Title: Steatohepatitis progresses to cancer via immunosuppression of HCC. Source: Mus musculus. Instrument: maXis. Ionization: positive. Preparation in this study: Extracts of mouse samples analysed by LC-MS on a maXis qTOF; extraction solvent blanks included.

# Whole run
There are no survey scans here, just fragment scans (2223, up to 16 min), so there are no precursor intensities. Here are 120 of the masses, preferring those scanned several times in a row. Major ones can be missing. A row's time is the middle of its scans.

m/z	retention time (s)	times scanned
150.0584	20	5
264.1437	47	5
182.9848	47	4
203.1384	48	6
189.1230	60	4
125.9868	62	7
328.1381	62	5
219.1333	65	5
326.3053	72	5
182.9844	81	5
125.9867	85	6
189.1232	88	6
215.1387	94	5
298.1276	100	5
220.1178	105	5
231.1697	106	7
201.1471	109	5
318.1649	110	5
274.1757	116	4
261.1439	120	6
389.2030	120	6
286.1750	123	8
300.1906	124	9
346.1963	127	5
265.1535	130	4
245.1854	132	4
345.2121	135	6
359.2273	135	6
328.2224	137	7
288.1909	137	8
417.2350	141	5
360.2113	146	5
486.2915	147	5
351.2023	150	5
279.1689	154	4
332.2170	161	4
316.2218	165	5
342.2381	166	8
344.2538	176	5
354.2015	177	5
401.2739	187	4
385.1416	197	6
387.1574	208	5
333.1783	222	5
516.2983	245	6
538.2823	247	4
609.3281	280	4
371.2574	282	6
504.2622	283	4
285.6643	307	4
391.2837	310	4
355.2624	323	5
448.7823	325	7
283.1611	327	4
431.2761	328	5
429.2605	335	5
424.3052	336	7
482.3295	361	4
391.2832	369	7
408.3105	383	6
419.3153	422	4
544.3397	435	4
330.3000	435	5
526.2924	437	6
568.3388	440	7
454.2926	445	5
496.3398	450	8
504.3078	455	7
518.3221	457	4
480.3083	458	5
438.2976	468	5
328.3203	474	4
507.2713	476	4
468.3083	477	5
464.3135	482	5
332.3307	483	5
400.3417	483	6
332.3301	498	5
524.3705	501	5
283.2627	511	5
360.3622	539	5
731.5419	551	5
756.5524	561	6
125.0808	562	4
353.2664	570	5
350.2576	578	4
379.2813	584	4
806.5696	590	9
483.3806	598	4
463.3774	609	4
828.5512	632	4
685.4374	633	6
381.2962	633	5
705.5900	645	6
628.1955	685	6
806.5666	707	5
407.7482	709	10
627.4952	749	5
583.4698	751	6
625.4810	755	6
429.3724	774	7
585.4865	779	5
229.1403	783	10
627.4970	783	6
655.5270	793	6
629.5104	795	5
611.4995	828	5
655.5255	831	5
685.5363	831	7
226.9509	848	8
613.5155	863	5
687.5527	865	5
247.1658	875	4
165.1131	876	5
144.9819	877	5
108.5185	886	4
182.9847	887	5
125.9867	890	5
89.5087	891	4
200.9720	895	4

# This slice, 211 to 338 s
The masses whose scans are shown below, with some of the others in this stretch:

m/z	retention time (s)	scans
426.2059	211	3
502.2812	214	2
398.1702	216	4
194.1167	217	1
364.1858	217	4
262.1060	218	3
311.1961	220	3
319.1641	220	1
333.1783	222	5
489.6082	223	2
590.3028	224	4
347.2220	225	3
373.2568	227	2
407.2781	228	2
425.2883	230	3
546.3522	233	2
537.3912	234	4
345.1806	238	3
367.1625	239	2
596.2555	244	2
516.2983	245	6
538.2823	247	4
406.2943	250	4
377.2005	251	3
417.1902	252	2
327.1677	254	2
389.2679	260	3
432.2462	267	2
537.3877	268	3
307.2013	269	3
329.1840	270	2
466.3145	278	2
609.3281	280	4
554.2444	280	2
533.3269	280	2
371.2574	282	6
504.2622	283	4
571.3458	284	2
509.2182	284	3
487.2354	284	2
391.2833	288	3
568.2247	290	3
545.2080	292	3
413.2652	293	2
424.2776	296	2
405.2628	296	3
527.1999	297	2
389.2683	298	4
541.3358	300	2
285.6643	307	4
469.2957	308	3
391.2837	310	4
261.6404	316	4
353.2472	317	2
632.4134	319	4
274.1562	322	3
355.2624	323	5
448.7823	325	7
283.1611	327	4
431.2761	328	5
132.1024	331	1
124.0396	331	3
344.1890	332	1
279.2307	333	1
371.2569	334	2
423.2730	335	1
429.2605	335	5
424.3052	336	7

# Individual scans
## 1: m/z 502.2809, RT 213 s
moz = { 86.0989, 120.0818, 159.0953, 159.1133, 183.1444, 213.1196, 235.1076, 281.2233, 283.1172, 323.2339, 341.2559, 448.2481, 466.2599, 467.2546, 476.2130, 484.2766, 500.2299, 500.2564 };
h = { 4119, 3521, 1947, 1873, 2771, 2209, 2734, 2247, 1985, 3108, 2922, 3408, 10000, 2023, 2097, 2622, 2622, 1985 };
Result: Ion formula probably C28H40NO7+. A better scan would help confirm this. Much of the strong signal is not assigned to this ion.

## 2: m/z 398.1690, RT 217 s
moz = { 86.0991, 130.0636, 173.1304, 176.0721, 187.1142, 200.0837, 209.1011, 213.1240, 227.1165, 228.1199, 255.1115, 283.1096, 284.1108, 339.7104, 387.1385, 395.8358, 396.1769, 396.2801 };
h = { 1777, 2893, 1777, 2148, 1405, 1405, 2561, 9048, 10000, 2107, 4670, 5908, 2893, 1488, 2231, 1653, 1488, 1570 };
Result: Unassigned.

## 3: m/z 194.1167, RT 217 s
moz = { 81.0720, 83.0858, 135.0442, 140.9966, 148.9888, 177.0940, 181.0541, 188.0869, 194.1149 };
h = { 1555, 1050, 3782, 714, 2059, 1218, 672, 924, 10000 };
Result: Losses from the precursor: C3H9N to 135.0442. By mass alone: 83.0858 C6H11+.

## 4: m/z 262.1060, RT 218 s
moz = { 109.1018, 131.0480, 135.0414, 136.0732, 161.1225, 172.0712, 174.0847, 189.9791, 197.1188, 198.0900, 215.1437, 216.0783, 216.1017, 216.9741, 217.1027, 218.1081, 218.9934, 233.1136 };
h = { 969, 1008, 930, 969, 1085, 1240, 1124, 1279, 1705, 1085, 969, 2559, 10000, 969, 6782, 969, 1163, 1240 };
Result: Ion formula probably C14H16NO4+. A better scan would help confirm this.

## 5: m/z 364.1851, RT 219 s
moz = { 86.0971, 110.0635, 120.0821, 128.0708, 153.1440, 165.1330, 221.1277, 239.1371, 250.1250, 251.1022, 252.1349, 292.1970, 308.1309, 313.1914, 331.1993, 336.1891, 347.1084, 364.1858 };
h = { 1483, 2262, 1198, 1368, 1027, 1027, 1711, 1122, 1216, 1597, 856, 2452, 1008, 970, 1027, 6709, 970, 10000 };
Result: Ion formula probably C18H26N3O5+. A better scan would help confirm this.

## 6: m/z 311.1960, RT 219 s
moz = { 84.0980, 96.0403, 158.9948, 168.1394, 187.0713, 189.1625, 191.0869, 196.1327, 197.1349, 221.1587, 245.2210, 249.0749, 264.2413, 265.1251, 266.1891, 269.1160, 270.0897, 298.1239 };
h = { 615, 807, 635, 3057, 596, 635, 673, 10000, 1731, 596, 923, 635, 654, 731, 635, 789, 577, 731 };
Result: C16H27N2O4+; most likely C16H26N2O4 as [M+H]+. No structure assigned. (p = 0.79).
Peak assignments:
  m/z 196.1327 C11H18NO2+
  m/z 187.0713 C7H11N2O4+
  m/z 168.1394 C10H18NO+

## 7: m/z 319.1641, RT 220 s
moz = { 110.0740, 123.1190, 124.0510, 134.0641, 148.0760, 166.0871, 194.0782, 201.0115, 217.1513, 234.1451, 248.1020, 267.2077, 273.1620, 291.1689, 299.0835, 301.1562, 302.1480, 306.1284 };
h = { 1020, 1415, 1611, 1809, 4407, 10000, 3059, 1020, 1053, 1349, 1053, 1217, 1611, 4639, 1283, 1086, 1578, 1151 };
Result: Ion formula probably C17H23N2O4+.

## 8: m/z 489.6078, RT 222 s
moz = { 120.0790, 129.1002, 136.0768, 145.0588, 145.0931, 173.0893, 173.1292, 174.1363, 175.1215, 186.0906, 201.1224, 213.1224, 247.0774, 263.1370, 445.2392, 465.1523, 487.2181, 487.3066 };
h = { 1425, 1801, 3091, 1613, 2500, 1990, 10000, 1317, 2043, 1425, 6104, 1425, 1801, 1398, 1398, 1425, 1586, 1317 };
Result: By mass alone: 136.0768 C8H10NO+.

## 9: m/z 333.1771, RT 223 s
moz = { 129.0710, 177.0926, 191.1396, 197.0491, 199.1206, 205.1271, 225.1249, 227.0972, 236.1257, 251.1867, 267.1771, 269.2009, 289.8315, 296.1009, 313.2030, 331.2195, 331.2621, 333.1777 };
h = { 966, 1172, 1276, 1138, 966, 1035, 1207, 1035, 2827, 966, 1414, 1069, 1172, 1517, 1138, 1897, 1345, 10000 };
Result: Appears at about the same time as scan 6, and the two masses fit one molecule, C16H26N2O4, as [M+H]+ there and [M+Na]+ here. So this ion is probably C16H26N2NaO4+.

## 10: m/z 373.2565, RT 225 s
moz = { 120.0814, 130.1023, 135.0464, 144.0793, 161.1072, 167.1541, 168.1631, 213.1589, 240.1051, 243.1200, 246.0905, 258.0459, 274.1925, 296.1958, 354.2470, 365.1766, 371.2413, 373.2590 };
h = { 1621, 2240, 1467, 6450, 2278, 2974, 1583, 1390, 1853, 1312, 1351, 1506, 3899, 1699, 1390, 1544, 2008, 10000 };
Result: Ion formula probably C21H33N4O2+. A better scan would help confirm this.

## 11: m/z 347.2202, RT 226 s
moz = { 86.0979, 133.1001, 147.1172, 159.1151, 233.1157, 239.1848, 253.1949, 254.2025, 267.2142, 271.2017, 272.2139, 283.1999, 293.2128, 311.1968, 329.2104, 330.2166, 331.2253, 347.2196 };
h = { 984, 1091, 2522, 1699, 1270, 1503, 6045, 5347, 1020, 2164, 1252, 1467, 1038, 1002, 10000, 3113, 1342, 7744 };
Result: Losses from the precursor: H2O to 329.2104. Tentative formulas, best first: C21H31O4+ 0.90; C19H32NaO4+ 0.09. If right, neutral C21H30O4, [M+H]+. Assuming C21H31O4+: peaks explained: 329.2104 C21H29O3+, 293.2128 C18H29O3+, 253.1949 C19H25+, 147.1172 C11H15+.

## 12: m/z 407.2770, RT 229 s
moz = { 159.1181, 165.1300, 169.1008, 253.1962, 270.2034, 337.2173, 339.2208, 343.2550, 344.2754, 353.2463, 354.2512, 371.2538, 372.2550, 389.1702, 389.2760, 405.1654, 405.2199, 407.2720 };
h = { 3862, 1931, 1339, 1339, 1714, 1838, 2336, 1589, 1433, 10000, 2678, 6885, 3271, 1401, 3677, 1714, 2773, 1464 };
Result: Ion formula probably C24H39O5+. Much of the strong signal is not assigned to this ion.

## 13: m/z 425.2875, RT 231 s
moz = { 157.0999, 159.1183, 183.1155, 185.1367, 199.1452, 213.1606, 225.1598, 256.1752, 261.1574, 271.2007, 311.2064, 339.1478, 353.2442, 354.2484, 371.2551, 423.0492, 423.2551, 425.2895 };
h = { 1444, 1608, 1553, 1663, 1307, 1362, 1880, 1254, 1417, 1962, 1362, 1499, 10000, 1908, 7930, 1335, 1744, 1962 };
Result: Composition C24H41O6+; not identified further. Much of the strong signal is not assigned to this ion.

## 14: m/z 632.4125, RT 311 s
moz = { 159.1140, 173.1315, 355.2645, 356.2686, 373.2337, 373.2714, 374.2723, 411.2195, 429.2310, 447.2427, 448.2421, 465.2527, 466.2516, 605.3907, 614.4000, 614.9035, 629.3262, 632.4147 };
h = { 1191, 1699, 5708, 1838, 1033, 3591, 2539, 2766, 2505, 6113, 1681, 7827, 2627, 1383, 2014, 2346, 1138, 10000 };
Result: Ion formula probably C36H58NO8+. A better scan would help confirm this.

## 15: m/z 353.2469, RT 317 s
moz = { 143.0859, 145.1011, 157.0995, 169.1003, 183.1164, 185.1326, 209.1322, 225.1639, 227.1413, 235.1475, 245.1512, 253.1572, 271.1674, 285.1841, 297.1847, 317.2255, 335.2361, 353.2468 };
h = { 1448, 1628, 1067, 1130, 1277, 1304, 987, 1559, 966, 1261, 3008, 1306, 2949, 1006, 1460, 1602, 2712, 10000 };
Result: Composition C24H33O2+; not identified further. (p = 1.00). Class: Steroids and steroid derivatives.
Peak assignments:
  m/z 353.2468 C24H33O2+ (precursor)
  m/z 335.2361 C24H31O+ loss of H2O
  m/z 317.2255 C24H29+ loss of 2 H2O
  m/z 297.1847 C20H25O2+ loss of C4H8
  m/z 285.1841 C19H25O2+ loss of C5H8
  m/z 235.1475 C18H19+
  m/z 225.1639 C17H21+
  m/z 209.1322 C16H17+
  m/z 185.1326 C14H17+
  m/z 183.1164 C14H15+
  m/z 145.1011 C11H13+
  m/z 143.0859 C11H11+

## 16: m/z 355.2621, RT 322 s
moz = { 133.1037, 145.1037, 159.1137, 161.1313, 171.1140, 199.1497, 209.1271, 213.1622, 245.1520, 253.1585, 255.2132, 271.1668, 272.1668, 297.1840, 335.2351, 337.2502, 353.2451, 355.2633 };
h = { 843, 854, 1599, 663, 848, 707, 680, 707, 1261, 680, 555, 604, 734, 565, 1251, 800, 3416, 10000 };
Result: Composition C24H35O2+; not identified further. A better scan would help confirm this.

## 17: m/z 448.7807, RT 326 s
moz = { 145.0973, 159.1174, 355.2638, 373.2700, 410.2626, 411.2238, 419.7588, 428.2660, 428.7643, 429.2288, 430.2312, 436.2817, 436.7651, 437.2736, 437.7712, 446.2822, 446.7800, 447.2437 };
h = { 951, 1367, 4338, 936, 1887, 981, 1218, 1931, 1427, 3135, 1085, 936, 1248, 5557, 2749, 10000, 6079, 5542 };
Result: By mass alone: 159.1174 C12H15+, 145.0973 C6H13N2O2+.

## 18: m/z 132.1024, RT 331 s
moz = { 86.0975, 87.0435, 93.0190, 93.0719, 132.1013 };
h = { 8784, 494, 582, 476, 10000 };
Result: C6H14NO2+; most likely C6H13NO2 as [M+H]+. No structure assigned. (p = 0.86). Class: Carboxylic acids and derivatives. A better scan would help confirm this.
Possible structures for C6H13NO2 [M+H]+ (probability):
  Leucine, CC(C)CC(N)C(=O)O (0.19)
  Isoleucine, CCC(C)C(N)C(=O)O (0.04)
  other (0.77)
Peak assignments:
  m/z 132.1013 C6H14NO2+ (precursor)
  m/z 87.0435 C4H7O2+ loss of C2H7N
  m/z 86.0975 C5H12N+ loss of CH2O2

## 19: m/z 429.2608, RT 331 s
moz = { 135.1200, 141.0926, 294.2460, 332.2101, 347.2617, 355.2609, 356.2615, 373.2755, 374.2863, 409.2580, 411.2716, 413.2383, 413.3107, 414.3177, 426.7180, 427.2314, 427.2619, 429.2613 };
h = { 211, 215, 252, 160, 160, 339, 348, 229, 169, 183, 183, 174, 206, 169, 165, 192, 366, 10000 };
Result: Ion formula probably C24H38NaO5+. A better scan would help confirm this.

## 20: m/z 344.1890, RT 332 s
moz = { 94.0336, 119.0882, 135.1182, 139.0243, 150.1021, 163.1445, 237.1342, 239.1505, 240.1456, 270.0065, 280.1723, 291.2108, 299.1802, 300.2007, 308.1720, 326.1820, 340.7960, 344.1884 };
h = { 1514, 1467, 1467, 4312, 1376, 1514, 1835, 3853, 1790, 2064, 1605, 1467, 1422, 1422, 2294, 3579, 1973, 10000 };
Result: Composition C17H30NO4S+; not identified further. A better scan would help confirm this.

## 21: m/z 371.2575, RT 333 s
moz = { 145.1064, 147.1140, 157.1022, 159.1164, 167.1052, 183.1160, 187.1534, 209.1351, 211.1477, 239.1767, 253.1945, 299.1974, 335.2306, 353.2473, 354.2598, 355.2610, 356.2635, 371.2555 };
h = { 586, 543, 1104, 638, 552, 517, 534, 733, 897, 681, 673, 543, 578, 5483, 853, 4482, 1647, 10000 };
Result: Losses from the precursor: H2O to 353.2473. By mass alone: 159.1164 C12H15+, 157.1022 C12H13+.

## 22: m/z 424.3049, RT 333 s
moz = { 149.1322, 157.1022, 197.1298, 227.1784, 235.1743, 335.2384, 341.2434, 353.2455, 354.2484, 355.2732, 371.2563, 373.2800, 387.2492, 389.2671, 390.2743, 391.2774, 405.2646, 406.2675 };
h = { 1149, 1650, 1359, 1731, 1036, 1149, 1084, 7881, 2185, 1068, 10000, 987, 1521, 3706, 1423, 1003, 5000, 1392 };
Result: Composition C24H42NO5+; not identified further.

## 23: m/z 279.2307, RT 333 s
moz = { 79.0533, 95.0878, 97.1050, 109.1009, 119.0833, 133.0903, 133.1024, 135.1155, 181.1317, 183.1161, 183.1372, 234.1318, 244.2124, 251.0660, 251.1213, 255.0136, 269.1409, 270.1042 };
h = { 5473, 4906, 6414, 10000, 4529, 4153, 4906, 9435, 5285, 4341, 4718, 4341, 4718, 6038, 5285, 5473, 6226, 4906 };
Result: By mass alone: 109.1009 C8H13+.

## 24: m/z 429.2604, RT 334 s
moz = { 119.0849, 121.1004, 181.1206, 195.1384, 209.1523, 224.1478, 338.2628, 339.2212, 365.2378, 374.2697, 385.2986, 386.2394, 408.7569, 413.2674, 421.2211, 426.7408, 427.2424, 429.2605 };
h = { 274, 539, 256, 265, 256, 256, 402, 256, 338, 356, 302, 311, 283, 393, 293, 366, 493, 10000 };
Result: Ion formula probably C24H38NaO5+. A better scan would help confirm this.

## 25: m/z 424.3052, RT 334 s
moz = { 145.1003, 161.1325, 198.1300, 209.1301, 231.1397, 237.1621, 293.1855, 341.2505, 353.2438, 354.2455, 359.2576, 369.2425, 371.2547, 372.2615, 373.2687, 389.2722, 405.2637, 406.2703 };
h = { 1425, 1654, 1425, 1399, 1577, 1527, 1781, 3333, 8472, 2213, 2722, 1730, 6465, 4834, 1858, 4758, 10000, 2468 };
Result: Ion formula probably C24H42NO5+.

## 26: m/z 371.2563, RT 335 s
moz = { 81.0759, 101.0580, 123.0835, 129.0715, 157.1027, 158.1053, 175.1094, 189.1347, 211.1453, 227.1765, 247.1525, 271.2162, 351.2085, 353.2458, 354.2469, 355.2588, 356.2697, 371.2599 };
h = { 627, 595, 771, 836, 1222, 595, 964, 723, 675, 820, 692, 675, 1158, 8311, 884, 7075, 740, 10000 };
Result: Composition C24H35O3+; not identified further. A better scan would help confirm this.

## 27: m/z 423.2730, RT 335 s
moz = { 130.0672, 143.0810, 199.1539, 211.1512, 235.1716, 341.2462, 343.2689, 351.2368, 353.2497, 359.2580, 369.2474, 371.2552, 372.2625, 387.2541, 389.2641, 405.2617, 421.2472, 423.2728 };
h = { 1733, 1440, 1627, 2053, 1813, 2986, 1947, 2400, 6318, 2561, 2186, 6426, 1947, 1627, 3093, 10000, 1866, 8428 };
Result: Composition C24H39O6+; not identified further.

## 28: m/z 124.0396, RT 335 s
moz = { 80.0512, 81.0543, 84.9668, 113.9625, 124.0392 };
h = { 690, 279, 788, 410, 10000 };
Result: Composition C6H6NO2+; not identified further. A better scan would help confirm this.

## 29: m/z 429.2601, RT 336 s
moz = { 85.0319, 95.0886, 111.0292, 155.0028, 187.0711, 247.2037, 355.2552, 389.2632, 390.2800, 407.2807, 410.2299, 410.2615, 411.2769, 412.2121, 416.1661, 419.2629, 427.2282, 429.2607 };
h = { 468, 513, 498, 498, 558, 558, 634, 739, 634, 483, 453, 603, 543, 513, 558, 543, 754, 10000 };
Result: Ion formula probably C24H38NaO5+. A better scan would help confirm this.

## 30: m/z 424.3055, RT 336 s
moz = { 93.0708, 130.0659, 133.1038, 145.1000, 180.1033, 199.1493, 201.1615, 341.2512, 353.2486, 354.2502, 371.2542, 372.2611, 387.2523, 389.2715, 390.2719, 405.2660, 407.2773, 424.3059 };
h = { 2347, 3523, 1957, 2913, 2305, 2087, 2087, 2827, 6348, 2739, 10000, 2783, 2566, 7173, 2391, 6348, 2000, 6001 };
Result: Ion formula probably C24H42NO5+.

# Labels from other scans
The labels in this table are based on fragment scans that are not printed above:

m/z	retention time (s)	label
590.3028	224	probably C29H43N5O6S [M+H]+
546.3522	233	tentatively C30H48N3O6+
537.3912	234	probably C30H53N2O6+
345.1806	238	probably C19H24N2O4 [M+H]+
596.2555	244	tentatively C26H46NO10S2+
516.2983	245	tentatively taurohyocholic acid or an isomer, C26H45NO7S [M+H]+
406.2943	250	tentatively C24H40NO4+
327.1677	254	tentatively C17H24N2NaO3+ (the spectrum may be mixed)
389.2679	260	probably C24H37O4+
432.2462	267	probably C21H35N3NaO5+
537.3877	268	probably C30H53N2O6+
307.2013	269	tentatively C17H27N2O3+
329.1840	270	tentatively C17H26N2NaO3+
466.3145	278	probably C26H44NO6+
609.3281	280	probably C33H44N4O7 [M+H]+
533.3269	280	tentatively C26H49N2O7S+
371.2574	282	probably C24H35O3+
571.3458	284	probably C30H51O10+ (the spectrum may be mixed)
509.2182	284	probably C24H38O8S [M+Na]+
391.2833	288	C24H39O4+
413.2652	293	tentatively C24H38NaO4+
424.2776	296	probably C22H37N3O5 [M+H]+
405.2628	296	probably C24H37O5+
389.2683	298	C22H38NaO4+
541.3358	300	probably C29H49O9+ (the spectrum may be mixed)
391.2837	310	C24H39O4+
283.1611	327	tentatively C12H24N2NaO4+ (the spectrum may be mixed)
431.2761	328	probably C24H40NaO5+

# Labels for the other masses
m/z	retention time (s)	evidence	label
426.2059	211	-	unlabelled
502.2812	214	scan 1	tentatively C28H40NO7+ (the spectrum may be mixed)
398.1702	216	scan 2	unlabelled
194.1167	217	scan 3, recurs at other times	unlabelled (perhaps background, or a peak's tail)
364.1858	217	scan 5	tentatively C18H26N3O5+
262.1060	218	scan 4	tentatively C14H16NO4+
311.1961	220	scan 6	probably C16H26N2O4 [M+H]+
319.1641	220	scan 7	tentatively C17H23N2O4+
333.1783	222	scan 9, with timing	probably [M+Na]+ of the molecule that gives 311.1961 (C16H26N2O4)
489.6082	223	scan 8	unlabelled
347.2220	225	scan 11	unlabelled
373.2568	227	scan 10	tentatively C21H33N4O2+
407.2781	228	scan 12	tentatively C24H39O5+ (the spectrum may be mixed)
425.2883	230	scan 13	probably C24H41O6+ (the spectrum may be mixed)
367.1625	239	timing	probably [M+Na]+ of the molecule that gives 345.1806 (C19H24N2O4)
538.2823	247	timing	probably [M+Na]+ of the molecule that gives 516.2983 (tentatively taurohyocholic acid or an isomer)
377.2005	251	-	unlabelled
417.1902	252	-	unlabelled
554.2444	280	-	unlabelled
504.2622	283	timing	probably [M+NH4]+ of the molecule that gives 509.2182 (C24H38O8S)
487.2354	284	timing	probably [M+H]+ of the molecule that gives 509.2182 (C24H38O8S)
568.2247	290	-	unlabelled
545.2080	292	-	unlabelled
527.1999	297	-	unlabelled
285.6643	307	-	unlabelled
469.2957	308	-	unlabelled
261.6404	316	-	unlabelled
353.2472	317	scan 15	C24H33O2+
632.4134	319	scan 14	tentatively C36H58NO8+
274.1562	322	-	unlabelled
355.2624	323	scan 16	probably C24H35O2+
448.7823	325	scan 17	unlabelled
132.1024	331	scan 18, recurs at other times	probably C6H13NO2 [M+H]+ (perhaps background, or a peak's tail)
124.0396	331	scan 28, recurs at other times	probably C6H6NO2+ (perhaps background, or a peak's tail)
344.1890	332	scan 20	probably C17H30NO4S+
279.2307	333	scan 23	unlabelled
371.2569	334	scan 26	probably C24H35O3+
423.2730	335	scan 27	probably C24H39O6+
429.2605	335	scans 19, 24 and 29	tentatively C24H38NaO5+
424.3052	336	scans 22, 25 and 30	probably C24H42NO5+

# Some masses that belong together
- At 220 s, 2 masses probably come from one molecule, C16H26N2O4: 311.1961 [M+H]+ and 333.1783 [M+Na]+.
- At 238 s, 2 masses probably come from one molecule, C19H24N2O4: 345.1806 [M+H]+ and 367.1625 [M+Na]+.
- At 245 s, 2 masses probably come from one molecule, tentatively taurohyocholic acid or an isomer (C26H45NO7S): 516.2983 [M+H]+ and 538.2823 [M+Na]+.
- At 284 s, 3 masses probably come from one molecule, C24H38O8S: 509.2182 [M+Na]+, 487.2354 [M+H]+ and 504.2622 [M+NH4]+.